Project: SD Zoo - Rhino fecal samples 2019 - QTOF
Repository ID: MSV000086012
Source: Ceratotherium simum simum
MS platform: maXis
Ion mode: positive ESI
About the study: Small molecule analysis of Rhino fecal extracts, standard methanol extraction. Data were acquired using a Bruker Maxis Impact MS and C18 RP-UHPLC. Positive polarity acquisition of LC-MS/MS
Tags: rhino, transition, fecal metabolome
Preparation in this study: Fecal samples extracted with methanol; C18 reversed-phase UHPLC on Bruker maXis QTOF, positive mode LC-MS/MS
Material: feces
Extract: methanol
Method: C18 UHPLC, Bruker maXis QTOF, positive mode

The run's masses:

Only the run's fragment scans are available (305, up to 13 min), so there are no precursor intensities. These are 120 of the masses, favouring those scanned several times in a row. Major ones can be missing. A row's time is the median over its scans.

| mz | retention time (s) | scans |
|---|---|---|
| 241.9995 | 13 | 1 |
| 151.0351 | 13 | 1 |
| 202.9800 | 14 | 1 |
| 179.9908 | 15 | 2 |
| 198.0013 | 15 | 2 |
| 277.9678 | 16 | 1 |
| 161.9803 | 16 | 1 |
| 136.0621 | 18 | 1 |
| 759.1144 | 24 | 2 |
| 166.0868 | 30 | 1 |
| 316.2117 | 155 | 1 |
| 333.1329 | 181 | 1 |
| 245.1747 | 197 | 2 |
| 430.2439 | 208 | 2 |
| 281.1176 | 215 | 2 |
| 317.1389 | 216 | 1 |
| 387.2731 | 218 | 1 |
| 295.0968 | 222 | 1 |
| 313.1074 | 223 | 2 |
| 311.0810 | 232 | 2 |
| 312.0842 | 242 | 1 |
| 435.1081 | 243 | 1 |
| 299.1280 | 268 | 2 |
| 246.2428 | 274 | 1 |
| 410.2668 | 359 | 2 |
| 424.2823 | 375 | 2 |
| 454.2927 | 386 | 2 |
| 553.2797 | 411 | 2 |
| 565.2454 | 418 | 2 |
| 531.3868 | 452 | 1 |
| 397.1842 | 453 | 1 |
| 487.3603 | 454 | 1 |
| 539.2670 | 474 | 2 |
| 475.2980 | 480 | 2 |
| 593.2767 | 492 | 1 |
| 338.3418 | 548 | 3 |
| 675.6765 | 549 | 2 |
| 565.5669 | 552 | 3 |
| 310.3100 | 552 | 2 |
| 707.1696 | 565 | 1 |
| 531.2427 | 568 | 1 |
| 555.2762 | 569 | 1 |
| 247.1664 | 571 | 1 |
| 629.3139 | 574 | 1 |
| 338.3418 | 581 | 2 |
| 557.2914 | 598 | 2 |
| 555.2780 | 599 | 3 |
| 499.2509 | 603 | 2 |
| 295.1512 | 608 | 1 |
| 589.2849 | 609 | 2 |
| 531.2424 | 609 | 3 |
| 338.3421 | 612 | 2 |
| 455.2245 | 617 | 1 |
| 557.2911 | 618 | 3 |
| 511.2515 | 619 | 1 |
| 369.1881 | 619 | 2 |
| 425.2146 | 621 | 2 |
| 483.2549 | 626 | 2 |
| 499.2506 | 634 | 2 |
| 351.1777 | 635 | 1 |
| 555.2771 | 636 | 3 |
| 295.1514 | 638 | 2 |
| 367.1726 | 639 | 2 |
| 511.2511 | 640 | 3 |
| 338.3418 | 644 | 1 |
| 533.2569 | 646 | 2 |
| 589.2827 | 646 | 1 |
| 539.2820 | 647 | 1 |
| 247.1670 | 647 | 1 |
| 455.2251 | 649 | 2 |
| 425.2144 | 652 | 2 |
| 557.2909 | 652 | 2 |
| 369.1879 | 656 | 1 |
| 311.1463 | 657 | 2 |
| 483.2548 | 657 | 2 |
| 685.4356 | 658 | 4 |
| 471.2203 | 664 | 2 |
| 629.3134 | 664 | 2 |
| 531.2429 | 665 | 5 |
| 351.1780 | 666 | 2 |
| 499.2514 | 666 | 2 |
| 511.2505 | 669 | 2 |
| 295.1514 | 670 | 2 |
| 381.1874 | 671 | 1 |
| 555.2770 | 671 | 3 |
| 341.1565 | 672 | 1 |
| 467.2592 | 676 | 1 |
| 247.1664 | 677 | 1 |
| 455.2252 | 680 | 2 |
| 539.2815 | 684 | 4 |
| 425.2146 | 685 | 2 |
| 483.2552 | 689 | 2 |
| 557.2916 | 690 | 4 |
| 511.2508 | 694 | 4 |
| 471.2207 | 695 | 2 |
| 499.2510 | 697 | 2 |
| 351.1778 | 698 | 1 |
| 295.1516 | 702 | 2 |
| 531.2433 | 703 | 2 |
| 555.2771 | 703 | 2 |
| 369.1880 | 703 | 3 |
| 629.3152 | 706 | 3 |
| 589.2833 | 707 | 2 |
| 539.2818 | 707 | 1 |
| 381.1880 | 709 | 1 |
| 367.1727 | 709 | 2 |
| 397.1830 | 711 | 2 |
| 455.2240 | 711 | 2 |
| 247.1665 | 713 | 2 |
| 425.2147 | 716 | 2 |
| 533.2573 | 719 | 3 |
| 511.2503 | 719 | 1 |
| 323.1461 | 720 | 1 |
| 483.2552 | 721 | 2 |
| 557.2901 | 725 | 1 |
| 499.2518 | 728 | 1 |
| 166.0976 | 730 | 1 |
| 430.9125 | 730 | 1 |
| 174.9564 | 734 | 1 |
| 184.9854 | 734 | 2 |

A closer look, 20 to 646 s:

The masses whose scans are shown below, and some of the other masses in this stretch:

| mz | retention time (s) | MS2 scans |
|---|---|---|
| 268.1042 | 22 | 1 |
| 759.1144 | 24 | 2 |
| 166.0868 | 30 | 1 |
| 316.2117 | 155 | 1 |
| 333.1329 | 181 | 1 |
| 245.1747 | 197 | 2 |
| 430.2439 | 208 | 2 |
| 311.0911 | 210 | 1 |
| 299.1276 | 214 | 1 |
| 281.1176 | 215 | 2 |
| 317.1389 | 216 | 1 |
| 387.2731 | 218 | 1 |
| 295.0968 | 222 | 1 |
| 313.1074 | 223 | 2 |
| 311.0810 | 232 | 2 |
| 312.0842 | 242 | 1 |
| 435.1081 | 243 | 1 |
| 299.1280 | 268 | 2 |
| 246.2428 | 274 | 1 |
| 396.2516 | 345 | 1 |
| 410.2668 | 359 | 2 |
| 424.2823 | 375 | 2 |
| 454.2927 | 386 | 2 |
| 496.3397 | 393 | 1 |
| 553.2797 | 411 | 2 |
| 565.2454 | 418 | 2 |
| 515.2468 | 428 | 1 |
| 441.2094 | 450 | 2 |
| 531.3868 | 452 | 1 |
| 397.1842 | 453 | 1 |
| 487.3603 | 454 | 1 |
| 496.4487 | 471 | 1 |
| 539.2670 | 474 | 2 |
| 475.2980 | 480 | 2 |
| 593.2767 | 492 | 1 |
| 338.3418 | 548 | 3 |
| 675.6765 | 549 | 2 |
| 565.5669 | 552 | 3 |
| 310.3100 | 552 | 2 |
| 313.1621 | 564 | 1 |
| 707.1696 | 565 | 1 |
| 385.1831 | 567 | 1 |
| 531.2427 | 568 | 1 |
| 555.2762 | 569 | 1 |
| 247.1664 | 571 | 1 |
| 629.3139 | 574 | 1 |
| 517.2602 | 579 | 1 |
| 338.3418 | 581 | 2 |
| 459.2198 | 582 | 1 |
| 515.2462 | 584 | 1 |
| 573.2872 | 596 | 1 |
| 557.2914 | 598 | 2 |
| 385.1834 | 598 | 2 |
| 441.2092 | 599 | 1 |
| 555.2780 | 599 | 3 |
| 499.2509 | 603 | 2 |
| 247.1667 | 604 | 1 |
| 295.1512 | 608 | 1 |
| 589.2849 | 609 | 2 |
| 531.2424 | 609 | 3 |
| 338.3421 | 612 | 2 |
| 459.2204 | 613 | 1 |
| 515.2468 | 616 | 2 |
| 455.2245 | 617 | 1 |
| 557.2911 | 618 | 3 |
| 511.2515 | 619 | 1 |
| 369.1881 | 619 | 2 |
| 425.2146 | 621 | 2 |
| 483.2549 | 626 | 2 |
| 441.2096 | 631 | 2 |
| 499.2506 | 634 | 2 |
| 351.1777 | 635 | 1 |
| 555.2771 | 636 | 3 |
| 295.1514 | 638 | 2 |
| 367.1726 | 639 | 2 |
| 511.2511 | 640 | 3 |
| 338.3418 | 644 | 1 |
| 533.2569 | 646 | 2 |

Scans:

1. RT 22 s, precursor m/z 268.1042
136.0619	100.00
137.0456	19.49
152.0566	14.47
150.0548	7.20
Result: [M+H]+ of C10H13N5O4; best candidate, uncertain: Adenosine, Nc1ncnc2c1ncn2C1OC(CO)C(O)C1O.
Candidates for C10H13N5O4 [M+H]+, with the chance of each: Adenosine, Nc1ncnc2c1ncn2C1OC(CO)C(O)C1O (0.65) | 2'-Deoxyguanosine, N=c1nc(O)c2ncn(C3CC(O)C(CO)O3)c2[nH]1 (0.03) | none of these (0.32)
Assigned peaks: 136.0619 = C5H6N5+ | 150.0548 = C8H8NO2+ | 152.0566 = C5H6N5O+

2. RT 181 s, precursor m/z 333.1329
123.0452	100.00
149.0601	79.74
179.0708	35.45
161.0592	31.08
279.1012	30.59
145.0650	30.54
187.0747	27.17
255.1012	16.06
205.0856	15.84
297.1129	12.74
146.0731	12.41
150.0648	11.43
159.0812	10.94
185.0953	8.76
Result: Tentative composition C18H21O6+.
Assigned peaks: 145.0650 = C10H9O+ | 149.0601 = C9H9O2+ | 159.0812 = C11H11O+ | 161.0592 = C10H9O2+ | 185.0953 = C13H13O+ | 187.0747 = C12H11O2+ | 205.0856 = C12H13O3+ | 255.1012 = C16H15O3+ (loss of C2H6O3) | 279.1012 = C18H15O3+ (loss of 3 H2O) | 297.1129 = C18H17O4+ (loss of 2 H2O)

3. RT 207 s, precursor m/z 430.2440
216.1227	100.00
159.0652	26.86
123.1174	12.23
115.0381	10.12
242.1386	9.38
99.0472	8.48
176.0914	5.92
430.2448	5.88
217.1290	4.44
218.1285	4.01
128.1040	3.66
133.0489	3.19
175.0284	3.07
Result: [M+H]+ of C21H35NO8, probably COC(=O)CCC(=O)OCCN1C(C)(C)CC(OC(=O)CCC(=O)OC)CC1(C)C.
Candidates for C21H35NO8 [M+H]+, with the chance of each: COC(=O)CCC(=O)OCCN1C(C)(C)CC(OC(=O)CCC(=O)OC)CC1(C)C (0.77) | none of these (0.23)
Assigned peaks: 115.0381 = C5H7O3+ (*C(=O)CCC(=O)OC) | 123.1174 = C9H15+ | 159.0652 = C7H11O4+ (*CCOC(=O)CCC(=O)OC) | 176.0914 = C7H14NO4+ | 216.1227 = C10H18NO4+ | 242.1386 = C12H20NO4+ | 430.2448 = C21H36NO8+ precursor

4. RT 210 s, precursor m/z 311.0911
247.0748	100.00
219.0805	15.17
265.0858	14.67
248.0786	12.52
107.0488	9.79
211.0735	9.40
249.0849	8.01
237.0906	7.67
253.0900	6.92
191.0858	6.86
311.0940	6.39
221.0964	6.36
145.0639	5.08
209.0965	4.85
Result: Ion C18H15O5+, likely [M+H]+ of C18H14O5; structure open.
Assigned peaks: 107.0488 = C7H7O+ | 145.0639 = C10H9O+ | 191.0858 = C15H11+ | 209.0965 = C15H13O+ | 219.0805 = C16H11O+ (loss of C2H4O4) | 221.0964 = C16H13O+ (loss of C2H2O4) | 237.0906 = C16H13O2+ (loss of C2H2O3) | 247.0748 = C17H11O2+ (loss of CH2O2 + H2O) | 265.0858 = C17H13O3+ (loss of CH2O2) | 311.0940 = C18H15O5+ precursor

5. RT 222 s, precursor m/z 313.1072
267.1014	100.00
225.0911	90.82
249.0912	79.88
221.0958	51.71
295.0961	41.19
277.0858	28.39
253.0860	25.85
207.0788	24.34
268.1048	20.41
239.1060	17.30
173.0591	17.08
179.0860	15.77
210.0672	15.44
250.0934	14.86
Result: Ion C18H17O5+, likely [M+H]+ of C18H16O5; structure open.
Assigned peaks: 173.0591 = C11H9O2+ | 179.0860 = C14H11+ | 221.0958 = C16H13O+ (loss of C2H4O4) | 225.0911 = C15H13O2+ (loss of C3H4O3) | 239.1060 = C16H15O2+ (loss of C2H2O3) | 249.0912 = C17H13O2+ (loss of CH2O2 + H2O) | 253.0860 = C16H13O3+ (loss of C2H4O2) | 267.1014 = C17H15O3+ (loss of CH2O2) | 277.0858 = C18H13O3+ (loss of 2 H2O) | 295.0961 = C18H15O4+ (loss of H2O)

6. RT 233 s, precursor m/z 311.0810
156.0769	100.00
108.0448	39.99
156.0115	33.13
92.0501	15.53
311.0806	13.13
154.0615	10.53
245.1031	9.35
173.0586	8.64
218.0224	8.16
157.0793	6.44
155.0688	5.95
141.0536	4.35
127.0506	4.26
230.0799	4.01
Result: [M+H]+ of C12H14N4O4S, probably Sulfadimethoxine, COc1cc(NS(=O)(=O)c2ccc(N)cc2)nc(OC)n1.
Candidates for C12H14N4O4S [M+H]+, with the chance of each: Sulfadimethoxine, COc1cc(NS(=O)(=O)c2ccc(N)cc2)nc(OC)n1 (0.79) | sulphamoprine, COc1cc(OC)nc(NS(=O)(=O)c2ccc(N)cc2)n1 (0.09) | Sulfadoxine, COc1ncnc(NS(=O)(=O)c2ccc(N)cc2)c1OC (0.05) | none of these (0.07)
Assigned peaks: 92.0501 = C6H6N+ (*c1ccc(N)cc1) | 108.0448 = C6H6NO+ | 127.0506 = C5H7N2O2+ | 154.0615 = C6H8N3O2+ (*Nc1cc(OC)nc(OC)n1) | 156.0115 = C6H6NO2S+ (*S(=O)(=O)c1ccc(N)cc1) | 156.0769 = C6H10N3O2+ (*Nc1cc(OC)nc(OC)n1) | 218.0224 = C6H8N3O4S+ (*S(=O)(=O)Nc1cc(OC)nc(OC)n1) | 245.1031 = C12H13N4O2+ (loss of H2O2S) | 311.0806 = C12H15N4O4S+ precursor

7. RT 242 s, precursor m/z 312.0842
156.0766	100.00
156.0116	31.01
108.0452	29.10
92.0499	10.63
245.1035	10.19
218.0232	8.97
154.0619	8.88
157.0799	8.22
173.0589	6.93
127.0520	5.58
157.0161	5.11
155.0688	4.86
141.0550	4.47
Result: Tentatively Sulfadimethoxine, COc1cc(NS(=O)(=O)c2ccc(N)cc2)nc(OC)n1 or a related isomer (C12H14N4O4S, [M+H]+). The selected precursor is its M+1 isotope peak.

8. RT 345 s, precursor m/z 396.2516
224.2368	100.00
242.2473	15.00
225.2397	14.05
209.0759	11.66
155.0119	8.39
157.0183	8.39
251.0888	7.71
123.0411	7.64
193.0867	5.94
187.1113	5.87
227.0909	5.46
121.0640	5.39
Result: Ion C18H39NO6P+, likely [M+H]+ of C18H38NO6P; structure open.
Assigned peaks: 187.1113 = C13H15O+ | 224.2368 = C15H30N+ | 242.2473 = C15H32NO+

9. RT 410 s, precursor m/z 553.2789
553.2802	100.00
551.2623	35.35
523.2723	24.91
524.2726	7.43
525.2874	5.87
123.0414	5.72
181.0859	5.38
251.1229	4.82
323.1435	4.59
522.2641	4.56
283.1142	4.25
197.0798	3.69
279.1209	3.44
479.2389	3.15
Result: Tentative composition C30H42NaO8+. This scan alone may not settle the call.

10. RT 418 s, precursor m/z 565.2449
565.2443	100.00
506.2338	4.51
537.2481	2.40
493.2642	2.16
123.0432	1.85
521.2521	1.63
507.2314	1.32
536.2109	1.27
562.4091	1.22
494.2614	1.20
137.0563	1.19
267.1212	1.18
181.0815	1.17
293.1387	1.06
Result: Tentative composition C33H33N4O5+.
Assigned peaks: 507.2314 = C32H31N2O4+ (loss of CH2N2O) | 521.2521 = C32H33N4O3+ (loss of CO2) | 537.2481 = C32H33N4O4+ (loss of CO) | 565.2443 = C33H33N4O5+ precursor

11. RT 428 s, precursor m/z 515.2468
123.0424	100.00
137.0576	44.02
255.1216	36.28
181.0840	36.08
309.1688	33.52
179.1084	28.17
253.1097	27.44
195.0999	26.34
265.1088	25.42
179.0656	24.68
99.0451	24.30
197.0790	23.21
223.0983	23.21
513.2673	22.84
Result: Ion C23H40NaO11+, likely [M+Na]+ of C23H40O11; structure open. This scan alone may not settle the call.
Assigned peaks: 99.0451 = C5H7O2+ | 265.1088 = C14H17O5+

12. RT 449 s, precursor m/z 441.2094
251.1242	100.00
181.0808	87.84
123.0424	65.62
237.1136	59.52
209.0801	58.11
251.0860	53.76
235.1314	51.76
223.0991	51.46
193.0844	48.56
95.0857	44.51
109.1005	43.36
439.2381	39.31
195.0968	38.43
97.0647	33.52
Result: Ion C20H34NaO9+, likely [M+Na]+ of C20H34O9; structure open. This scan alone may not settle the call.
Assigned peaks: 95.0857 = C7H11+ | 97.0647 = C6H9O+ | 109.1005 = C8H13+ | 251.1242 = C12H20NaO4+

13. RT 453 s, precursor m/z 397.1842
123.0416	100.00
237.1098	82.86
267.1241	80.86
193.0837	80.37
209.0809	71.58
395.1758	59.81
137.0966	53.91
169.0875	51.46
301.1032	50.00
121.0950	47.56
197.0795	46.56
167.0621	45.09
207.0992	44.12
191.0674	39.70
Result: Tentative composition C20H29O8+. This scan alone may not settle the call. Some main peaks are unassigned, so the spectrum may be mixed.

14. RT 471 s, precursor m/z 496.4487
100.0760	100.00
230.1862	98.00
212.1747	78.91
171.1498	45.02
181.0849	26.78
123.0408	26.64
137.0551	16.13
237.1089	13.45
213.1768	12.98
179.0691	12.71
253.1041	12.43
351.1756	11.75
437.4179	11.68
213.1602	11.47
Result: Candidate ion formulas, none certain: C29H58N3O3+ 0.14.

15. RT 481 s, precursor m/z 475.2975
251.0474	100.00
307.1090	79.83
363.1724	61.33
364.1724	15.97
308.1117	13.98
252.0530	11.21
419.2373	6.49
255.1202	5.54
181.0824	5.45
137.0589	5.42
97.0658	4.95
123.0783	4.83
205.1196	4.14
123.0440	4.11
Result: Ion C28H44O4P+, likely [M+H]+ of C28H43O4P; structure open.
Assigned peaks: 97.0658 = C6H9O+ | 307.1090 = C16H20O4P+ | 363.1724 = C20H28O4P+ | 419.2373 = C24H36O4P+ (loss of C4H8)

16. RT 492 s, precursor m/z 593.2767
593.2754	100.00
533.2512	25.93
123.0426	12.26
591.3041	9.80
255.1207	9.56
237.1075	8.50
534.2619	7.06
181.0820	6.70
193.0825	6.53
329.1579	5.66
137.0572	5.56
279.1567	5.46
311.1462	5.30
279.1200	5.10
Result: Tentative composition C32H42NaO9+. This scan alone may not settle the call.
Assigned peaks: 279.1200 = C13H20NaO5+ | 279.1567 = C14H24NaO4+ | 311.1462 = C14H24NaO6+ | 533.2512 = C30H38NaO7+ (loss of C2H4O2) | 593.2754 = C32H42NaO9+ precursor

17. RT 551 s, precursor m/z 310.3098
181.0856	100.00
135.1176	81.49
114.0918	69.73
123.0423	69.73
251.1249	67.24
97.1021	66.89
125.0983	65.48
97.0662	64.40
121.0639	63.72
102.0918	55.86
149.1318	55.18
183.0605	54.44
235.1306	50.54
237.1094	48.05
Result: Tentative composition C20H40NO+. This scan alone may not settle the call.

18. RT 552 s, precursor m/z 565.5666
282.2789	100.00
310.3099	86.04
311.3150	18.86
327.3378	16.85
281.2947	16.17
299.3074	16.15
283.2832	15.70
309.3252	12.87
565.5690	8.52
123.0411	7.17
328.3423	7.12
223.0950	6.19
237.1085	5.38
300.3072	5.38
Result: [M+H]+ of C36H72N2O2; probably N-[2-(hexadecanoylamino)ethyl]octadecanamide, CCCCCCCCCCCCCCCCCC(=O)NCCNC(=O)CCCCCCCCCCCCCCC or a near isomer.
Assigned peaks: 281.2947 = C18H37N2+ | 282.2789 = C18H36NO+ | 299.3074 = C18H39N2O+ | 309.3252 = C20H41N2+ | 310.3099 = C20H40NO+ | 327.3378 = C20H43N2O+ | 565.5690 = C36H73N2O2+ precursor

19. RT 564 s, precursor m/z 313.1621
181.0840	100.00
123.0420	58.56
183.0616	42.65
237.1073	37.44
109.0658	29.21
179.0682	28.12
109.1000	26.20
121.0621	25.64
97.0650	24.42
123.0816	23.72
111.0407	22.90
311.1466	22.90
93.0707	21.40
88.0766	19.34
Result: Tentative composition C14H26NaO6+.
Assigned peaks: 93.0707 = C7H9+ | 97.0650 = C6H9O+ | 109.0658 = C7H9O+ | 111.0407 = C4H8NaO2+ | 123.0816 = C8H11O+

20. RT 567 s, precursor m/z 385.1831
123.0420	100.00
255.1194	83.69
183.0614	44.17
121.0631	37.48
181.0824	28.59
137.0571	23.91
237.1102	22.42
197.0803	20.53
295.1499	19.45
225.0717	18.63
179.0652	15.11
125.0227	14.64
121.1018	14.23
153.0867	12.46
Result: Tentative composition C17H30NaO8+.
Assigned peaks: 121.1018 = C9H13+ | 125.0227 = C6H5O3+ | 225.0717 = C9H14NaO5+

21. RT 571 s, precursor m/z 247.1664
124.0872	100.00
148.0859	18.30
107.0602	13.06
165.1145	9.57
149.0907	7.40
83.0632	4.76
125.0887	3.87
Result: Tentative composition C12H19N6+.
Assigned peaks: 107.0602 = C6H7N2+ | 124.0872 = C6H10N3+ | 148.0859 = C8H10N3+ (loss of C4H9N3) | 165.1145 = C8H13N4+ (loss of C4H6N2)

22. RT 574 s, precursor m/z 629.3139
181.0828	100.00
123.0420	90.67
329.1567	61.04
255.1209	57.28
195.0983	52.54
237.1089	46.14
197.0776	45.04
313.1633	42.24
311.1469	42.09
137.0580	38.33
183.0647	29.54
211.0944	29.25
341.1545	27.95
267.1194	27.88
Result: Candidate ion formulas, none certain: C29H50NaO13+ 0.12.

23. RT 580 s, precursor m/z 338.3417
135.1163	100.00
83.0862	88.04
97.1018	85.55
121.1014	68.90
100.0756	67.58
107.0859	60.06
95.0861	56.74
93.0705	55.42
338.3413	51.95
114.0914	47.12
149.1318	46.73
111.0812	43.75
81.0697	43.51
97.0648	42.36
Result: Ion C22H44NO+, likely [M+H]+ of C22H43NO; structure open.
Assigned peaks: 81.0697 = C6H9+ | 83.0862 = C6H11+ | 93.0705 = C7H9+ | 95.0861 = C7H11+ | 97.0648 = C6H9O+ | 97.1018 = C7H13+ | 100.0756 = C5H10NO+ | 107.0859 = C8H11+ | 111.0812 = C7H11O+ | 114.0914 = C6H12NO+ | 121.1014 = C9H13+ | 135.1163 = C10H15+ | 149.1318 = C11H17+ | 338.3413 = C22H44NO+ precursor

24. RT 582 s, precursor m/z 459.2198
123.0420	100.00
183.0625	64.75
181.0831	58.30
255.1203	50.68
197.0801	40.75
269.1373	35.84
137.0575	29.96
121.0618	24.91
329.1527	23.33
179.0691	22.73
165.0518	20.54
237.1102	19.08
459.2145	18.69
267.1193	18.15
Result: Tentative composition C20H36NaO10+. This ion alone may not settle the call.

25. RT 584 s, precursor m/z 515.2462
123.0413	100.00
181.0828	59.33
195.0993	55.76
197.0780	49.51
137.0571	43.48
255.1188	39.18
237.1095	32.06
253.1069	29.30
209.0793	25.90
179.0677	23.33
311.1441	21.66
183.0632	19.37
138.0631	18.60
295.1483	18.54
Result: Tentative composition C23H40NaO11+. This scan alone may not settle the call.
Assigned peaks: 253.1069 = C13H17O5+ | 311.1441 = C14H24NaO6+

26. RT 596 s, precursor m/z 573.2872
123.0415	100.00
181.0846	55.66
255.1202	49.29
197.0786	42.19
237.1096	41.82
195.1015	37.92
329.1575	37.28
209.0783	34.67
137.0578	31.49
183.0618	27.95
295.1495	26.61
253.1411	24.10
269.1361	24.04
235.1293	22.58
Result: Candidate ion formulas, none certain: C26H46NaO12+ 0.11.

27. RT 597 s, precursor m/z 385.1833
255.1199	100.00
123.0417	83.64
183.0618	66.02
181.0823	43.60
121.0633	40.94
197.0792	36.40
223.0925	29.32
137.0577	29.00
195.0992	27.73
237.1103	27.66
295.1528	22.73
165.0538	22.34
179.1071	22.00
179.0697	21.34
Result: Tentative composition C17H30NaO8+.
Assigned peaks: 179.1071 = C11H15O2+

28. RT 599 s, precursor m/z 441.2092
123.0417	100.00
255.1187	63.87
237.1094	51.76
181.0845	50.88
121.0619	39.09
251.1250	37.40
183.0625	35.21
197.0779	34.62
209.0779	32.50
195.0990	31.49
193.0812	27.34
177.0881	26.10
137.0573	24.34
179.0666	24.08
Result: Ion C20H34NaO9+, likely [M+Na]+ of C20H34O9; structure open. This scan alone may not settle the call.
Assigned peaks: 251.1250 = C12H20NaO4+

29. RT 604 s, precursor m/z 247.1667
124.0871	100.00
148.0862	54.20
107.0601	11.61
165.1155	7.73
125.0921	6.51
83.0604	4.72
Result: Tentative composition C12H19N6+.
Assigned peaks: 83.0604 = C4H7N2+ | 107.0601 = C6H7N2+ | 124.0871 = C6H10N3+ | 148.0862 = C8H10N3+ (loss of C4H9N3)

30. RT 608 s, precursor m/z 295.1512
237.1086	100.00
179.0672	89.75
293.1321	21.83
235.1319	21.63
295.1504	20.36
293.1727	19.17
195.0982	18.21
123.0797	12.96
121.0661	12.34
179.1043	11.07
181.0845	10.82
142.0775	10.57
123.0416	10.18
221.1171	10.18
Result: Tentative composition C14H24NaO5+.
Candidates for C14H24O5 [M+Na]+, with the chance of each: 1,2-bis[(4S)-2,2-dimethyl-1,3-dioxolan-4-yl]but-3-en-2-ol, C=CC(O)(CC1COC(C)(C)O1)C1COC(C)(C)O1 (0.16) | none of these (0.84)
Assigned peaks: 123.0797 = C8H11O+ | 179.1043 = C9H16NaO2+ | 221.1171 = C13H17O3+

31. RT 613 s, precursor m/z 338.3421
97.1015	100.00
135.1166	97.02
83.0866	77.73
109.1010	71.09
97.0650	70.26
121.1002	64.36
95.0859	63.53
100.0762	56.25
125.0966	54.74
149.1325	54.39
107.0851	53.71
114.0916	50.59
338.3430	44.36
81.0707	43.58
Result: Ion C22H44NO+, likely [M+H]+ of C22H43NO; structure open.
Assigned peaks: 81.0707 = C6H9+ | 83.0866 = C6H11+ | 95.0859 = C7H11+ | 97.0650 = C6H9O+ | 97.1015 = C7H13+ | 100.0762 = C5H10NO+ | 107.0851 = C8H11+ | 109.1010 = C8H13+ | 114.0916 = C6H12NO+ | 121.1002 = C9H13+ | 125.0966 = C8H13O+ | 135.1166 = C10H15+ | 149.1325 = C11H17+ | 338.3430 = C22H44NO+ precursor

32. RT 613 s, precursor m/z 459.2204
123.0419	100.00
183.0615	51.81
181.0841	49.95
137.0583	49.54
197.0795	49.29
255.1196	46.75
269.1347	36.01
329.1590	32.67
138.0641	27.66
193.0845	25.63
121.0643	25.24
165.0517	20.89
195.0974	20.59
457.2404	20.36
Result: Tentative composition C20H36NaO10+. This ion alone may not settle the call.
Assigned peaks: 269.1347 = C12H22NaO5+

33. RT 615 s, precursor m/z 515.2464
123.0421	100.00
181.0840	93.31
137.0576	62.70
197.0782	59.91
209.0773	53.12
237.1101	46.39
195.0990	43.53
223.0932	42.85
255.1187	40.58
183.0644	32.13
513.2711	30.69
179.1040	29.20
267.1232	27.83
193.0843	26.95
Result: Tentative composition C23H40NaO11+. This scan alone may not settle the call.
Assigned peaks: 179.1040 = C9H16NaO2+

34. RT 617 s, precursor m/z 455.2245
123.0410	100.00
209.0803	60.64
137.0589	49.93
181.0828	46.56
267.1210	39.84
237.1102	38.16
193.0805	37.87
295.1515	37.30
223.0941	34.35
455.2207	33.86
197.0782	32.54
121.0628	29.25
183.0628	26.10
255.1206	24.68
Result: Ion C21H36NaO9+, likely [M+Na]+ of C21H36O9; structure open. This scan alone may not settle the call.

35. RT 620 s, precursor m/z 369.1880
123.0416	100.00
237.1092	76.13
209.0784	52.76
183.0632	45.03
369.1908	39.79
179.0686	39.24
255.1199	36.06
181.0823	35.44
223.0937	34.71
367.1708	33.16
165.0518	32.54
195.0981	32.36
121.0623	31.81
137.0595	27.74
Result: Tentative composition C17H30NaO7+. This ion alone may not settle the call.

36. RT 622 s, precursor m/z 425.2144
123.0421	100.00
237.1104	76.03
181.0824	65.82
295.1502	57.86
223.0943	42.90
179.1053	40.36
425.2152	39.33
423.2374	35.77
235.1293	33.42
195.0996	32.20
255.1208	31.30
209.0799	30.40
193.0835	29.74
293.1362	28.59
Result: Ion C20H34NaO8+, likely [M+Na]+ of C20H34O8; structure open.
Assigned peaks: 293.1362 = C14H22NaO5+ | 425.2152 = C20H34NaO8+ precursor

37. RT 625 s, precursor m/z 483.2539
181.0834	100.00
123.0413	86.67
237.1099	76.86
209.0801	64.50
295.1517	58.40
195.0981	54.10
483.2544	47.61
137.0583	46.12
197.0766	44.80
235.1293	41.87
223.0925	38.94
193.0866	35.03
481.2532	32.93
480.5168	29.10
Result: Tentative composition C23H40NaO9+. This scan alone may not settle the call.

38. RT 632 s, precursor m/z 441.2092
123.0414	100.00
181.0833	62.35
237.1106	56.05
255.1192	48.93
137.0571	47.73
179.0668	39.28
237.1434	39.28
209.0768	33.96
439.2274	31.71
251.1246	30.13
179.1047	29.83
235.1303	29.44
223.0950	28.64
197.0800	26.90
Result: Ion C20H34NaO9+, likely [M+Na]+ of C20H34O9; structure open. This scan alone may not settle the call.
Assigned peaks: 179.1047 = C9H16NaO2+ | 251.1246 = C12H20NaO4+

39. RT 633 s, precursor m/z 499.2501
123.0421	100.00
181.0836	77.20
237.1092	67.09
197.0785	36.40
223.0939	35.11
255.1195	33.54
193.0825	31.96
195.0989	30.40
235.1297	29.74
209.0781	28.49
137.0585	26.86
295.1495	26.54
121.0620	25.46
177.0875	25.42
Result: Unassigned.

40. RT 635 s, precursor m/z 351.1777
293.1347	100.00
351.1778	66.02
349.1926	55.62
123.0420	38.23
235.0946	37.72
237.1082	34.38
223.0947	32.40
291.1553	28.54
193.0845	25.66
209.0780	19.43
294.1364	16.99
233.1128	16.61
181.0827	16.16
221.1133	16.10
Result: Ion C17H28NaO6+, likely [M+Na]+ of C17H28O6; structure open.
Assigned peaks: 221.1133 = C11H18NaO3+ | 235.0946 = C11H16NaO4+ | 291.1553 = C15H24NaO4+ (loss of C2H4O2) | 293.1347 = C14H22NaO5+ (loss of C3H6O) | 351.1778 = C17H28NaO6+ precursor

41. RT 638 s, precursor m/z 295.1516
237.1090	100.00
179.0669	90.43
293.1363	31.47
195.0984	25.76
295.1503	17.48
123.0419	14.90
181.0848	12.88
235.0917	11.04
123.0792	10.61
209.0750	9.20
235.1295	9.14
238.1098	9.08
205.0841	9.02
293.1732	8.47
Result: Tentative composition C14H24NaO5+.
Candidates for C14H24O5 [M+Na]+, with the chance of each: 1,2-bis[(4S)-2,2-dimethyl-1,3-dioxolan-4-yl]but-3-en-2-ol, C=CC(O)(CC1COC(C)(C)O1)C1COC(C)(C)O1 (0.16) | none of these (0.84)
Assigned peaks: 205.0841 = C10H14NaO3+ (loss of C4H10O2)

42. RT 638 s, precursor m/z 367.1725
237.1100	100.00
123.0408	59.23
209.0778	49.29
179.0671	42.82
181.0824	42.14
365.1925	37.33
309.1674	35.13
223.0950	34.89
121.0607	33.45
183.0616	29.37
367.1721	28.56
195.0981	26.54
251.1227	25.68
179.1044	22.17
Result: Ion C17H28NaO7+, likely [M+Na]+ of C17H28O7; structure open. This scan alone may not settle the call.
Assigned peaks: 179.1044 = C9H16NaO2+ | 367.1721 = C17H28NaO7+ precursor

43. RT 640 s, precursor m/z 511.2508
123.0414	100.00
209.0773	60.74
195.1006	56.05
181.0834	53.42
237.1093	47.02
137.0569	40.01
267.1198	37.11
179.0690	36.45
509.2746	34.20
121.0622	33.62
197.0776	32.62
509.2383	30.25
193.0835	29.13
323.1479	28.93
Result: Tentative composition C22H35N6O8+. This spectrum alone may not be enough to confirm it.
Candidates for C22H34N6O8 [M+H]+, with the chance of each: CC(NC(=O)C1CCCN1C(=O)CNC(=O)C1CC(O)CN1C(=O)C1CCCN1C(=O)CN)C(=O)O (0.39) | none of these (0.61)

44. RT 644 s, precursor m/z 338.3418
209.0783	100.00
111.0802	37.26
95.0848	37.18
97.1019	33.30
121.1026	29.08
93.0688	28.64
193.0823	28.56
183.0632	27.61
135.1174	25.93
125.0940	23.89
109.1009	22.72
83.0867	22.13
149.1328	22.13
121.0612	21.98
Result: Ion formula C22H44NO+; adduct and structure open.

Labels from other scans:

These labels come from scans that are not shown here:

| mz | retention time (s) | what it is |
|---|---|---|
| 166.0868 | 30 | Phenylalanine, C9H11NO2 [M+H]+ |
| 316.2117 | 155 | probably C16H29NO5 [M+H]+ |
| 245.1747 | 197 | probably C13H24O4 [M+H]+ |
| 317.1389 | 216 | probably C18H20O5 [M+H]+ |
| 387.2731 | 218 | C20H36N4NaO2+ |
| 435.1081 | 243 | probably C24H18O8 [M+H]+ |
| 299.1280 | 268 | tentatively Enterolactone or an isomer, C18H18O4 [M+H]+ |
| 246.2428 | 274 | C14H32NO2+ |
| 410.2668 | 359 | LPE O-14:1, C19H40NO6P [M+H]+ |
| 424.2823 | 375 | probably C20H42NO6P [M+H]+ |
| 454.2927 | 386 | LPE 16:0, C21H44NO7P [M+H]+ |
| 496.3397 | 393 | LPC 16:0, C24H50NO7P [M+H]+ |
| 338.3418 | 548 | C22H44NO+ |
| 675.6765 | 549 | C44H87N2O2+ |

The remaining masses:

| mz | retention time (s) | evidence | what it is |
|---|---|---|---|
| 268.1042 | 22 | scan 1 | tentatively Adenosine, C10H13N5O4 [M+H]+ |
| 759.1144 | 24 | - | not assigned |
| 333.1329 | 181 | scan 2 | tentatively C18H21O6+ |
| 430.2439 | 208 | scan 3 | likely COC(=O)CCC(=O)OCCN1C(C)(C)CC(OC(=O)CCC(=O)OC)CC1(C)C, C21H35NO8 [M+H]+, usually a lab contaminant |
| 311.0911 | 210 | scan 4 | probably C18H14O5 [M+H]+ |
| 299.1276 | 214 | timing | probably [M+H-H2O]+ of the molecule that gives 317.1389 (C18H20O5) |
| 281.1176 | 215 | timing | probably [M+H-2H2O]+ of the molecule that gives 317.1389 (C18H20O5) |
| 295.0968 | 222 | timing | probably [M+H-H2O]+ of the molecule that gives 313.1074 (C18H16O5) |
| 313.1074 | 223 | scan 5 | probably C18H16O5 [M+H]+ |
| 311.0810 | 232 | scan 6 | likely Sulfadimethoxine, C12H14N4O4S [M+H]+, often an added standard |
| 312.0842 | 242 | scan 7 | perhaps an isotope peak of C12H15N4O4S+ |
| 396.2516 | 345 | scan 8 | probably C18H38NO6P [M+H]+ |
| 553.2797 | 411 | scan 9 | tentatively C30H42NaO8+ |
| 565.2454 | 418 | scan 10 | tentatively C33H33N4O5+ |
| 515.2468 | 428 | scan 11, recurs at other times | probably C23H40O11 [M+Na]+ (perhaps background, or a peak's tail) |
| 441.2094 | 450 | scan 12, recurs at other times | probably C20H34O9 [M+Na]+ (perhaps background, or a peak's tail) |
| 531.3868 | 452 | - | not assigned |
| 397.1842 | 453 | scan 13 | tentatively C20H29O8+ (the spectrum may be mixed) |
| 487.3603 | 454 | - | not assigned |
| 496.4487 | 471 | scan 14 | not assigned |
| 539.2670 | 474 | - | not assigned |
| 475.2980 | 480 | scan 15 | probably C28H43O4P [M+H]+ |
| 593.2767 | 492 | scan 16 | tentatively C32H42NaO9+ |
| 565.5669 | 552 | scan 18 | likely N-[2-(hexadecanoylamino)ethyl]octadecanamide or an isomer, C36H72N2O2 [M+H]+, usually a lab contaminant |
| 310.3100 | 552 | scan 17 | tentatively C20H40NO+ |
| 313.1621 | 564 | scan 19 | tentatively C14H26NaO6+ |
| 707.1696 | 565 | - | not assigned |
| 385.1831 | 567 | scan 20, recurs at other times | tentatively C17H30NaO8+ (perhaps background, or a peak's tail) |
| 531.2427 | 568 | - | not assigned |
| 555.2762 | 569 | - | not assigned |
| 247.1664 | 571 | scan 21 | tentatively C12H19N6+ |
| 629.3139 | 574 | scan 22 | not assigned |
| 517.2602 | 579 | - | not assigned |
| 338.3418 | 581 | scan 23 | probably C22H43NO [M+H]+ |
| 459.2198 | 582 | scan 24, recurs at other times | tentatively C20H36NaO10+ (perhaps background, or a peak's tail) |
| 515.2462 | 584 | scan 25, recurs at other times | tentatively C23H40NaO11+ (perhaps background, or a peak's tail) |
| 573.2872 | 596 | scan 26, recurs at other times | not assigned (perhaps background, or a peak's tail) |
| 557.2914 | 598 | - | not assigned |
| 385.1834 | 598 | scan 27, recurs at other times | tentatively C17H30NaO8+ (perhaps background, or a peak's tail) |
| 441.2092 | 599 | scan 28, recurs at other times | probably C20H34O9 [M+Na]+ (perhaps background, or a peak's tail) |
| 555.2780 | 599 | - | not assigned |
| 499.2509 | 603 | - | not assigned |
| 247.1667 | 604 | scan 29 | tentatively C12H19N6+ |
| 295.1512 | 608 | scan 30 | tentatively C14H24NaO5+ |
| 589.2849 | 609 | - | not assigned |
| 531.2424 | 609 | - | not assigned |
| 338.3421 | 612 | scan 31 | probably C22H43NO [M+H]+ |
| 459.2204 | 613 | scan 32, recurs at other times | tentatively C20H36NaO10+ (perhaps background, or a peak's tail) |
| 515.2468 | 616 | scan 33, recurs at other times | tentatively C23H40NaO11+ (perhaps background, or a peak's tail) |
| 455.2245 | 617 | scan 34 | probably C21H36O9 [M+Na]+ |
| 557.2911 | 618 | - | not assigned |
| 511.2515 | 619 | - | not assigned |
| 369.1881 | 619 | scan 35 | tentatively C17H30NaO7+ |
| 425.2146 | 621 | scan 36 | probably C20H34O8 [M+Na]+ |
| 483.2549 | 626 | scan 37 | tentatively C23H40NaO9+ |
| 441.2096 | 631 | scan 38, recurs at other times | probably C20H34O9 [M+Na]+ (perhaps background, or a peak's tail) |
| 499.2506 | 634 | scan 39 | not assigned |
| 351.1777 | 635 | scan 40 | probably C17H28O6 [M+Na]+ |
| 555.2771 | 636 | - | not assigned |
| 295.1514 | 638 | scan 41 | tentatively C14H24NaO5+ |
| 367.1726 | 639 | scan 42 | probably C17H28O7 [M+Na]+ |
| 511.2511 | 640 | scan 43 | tentatively C22H35N6O8+ |
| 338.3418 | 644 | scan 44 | probably C22H44NO+ |
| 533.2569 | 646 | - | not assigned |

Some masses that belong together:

- At 216 s, 3 masses probably come from one molecule, C18H20O5: 317.1389 [M+H]+, 299.1276 [M+H-H2O]+ and 281.1176 [M+H-2H2O]+.
- At 223 s, 2 masses probably come from one molecule, C18H16O5: 313.1074 [M+H]+ and 295.0968 [M+H-H2O]+.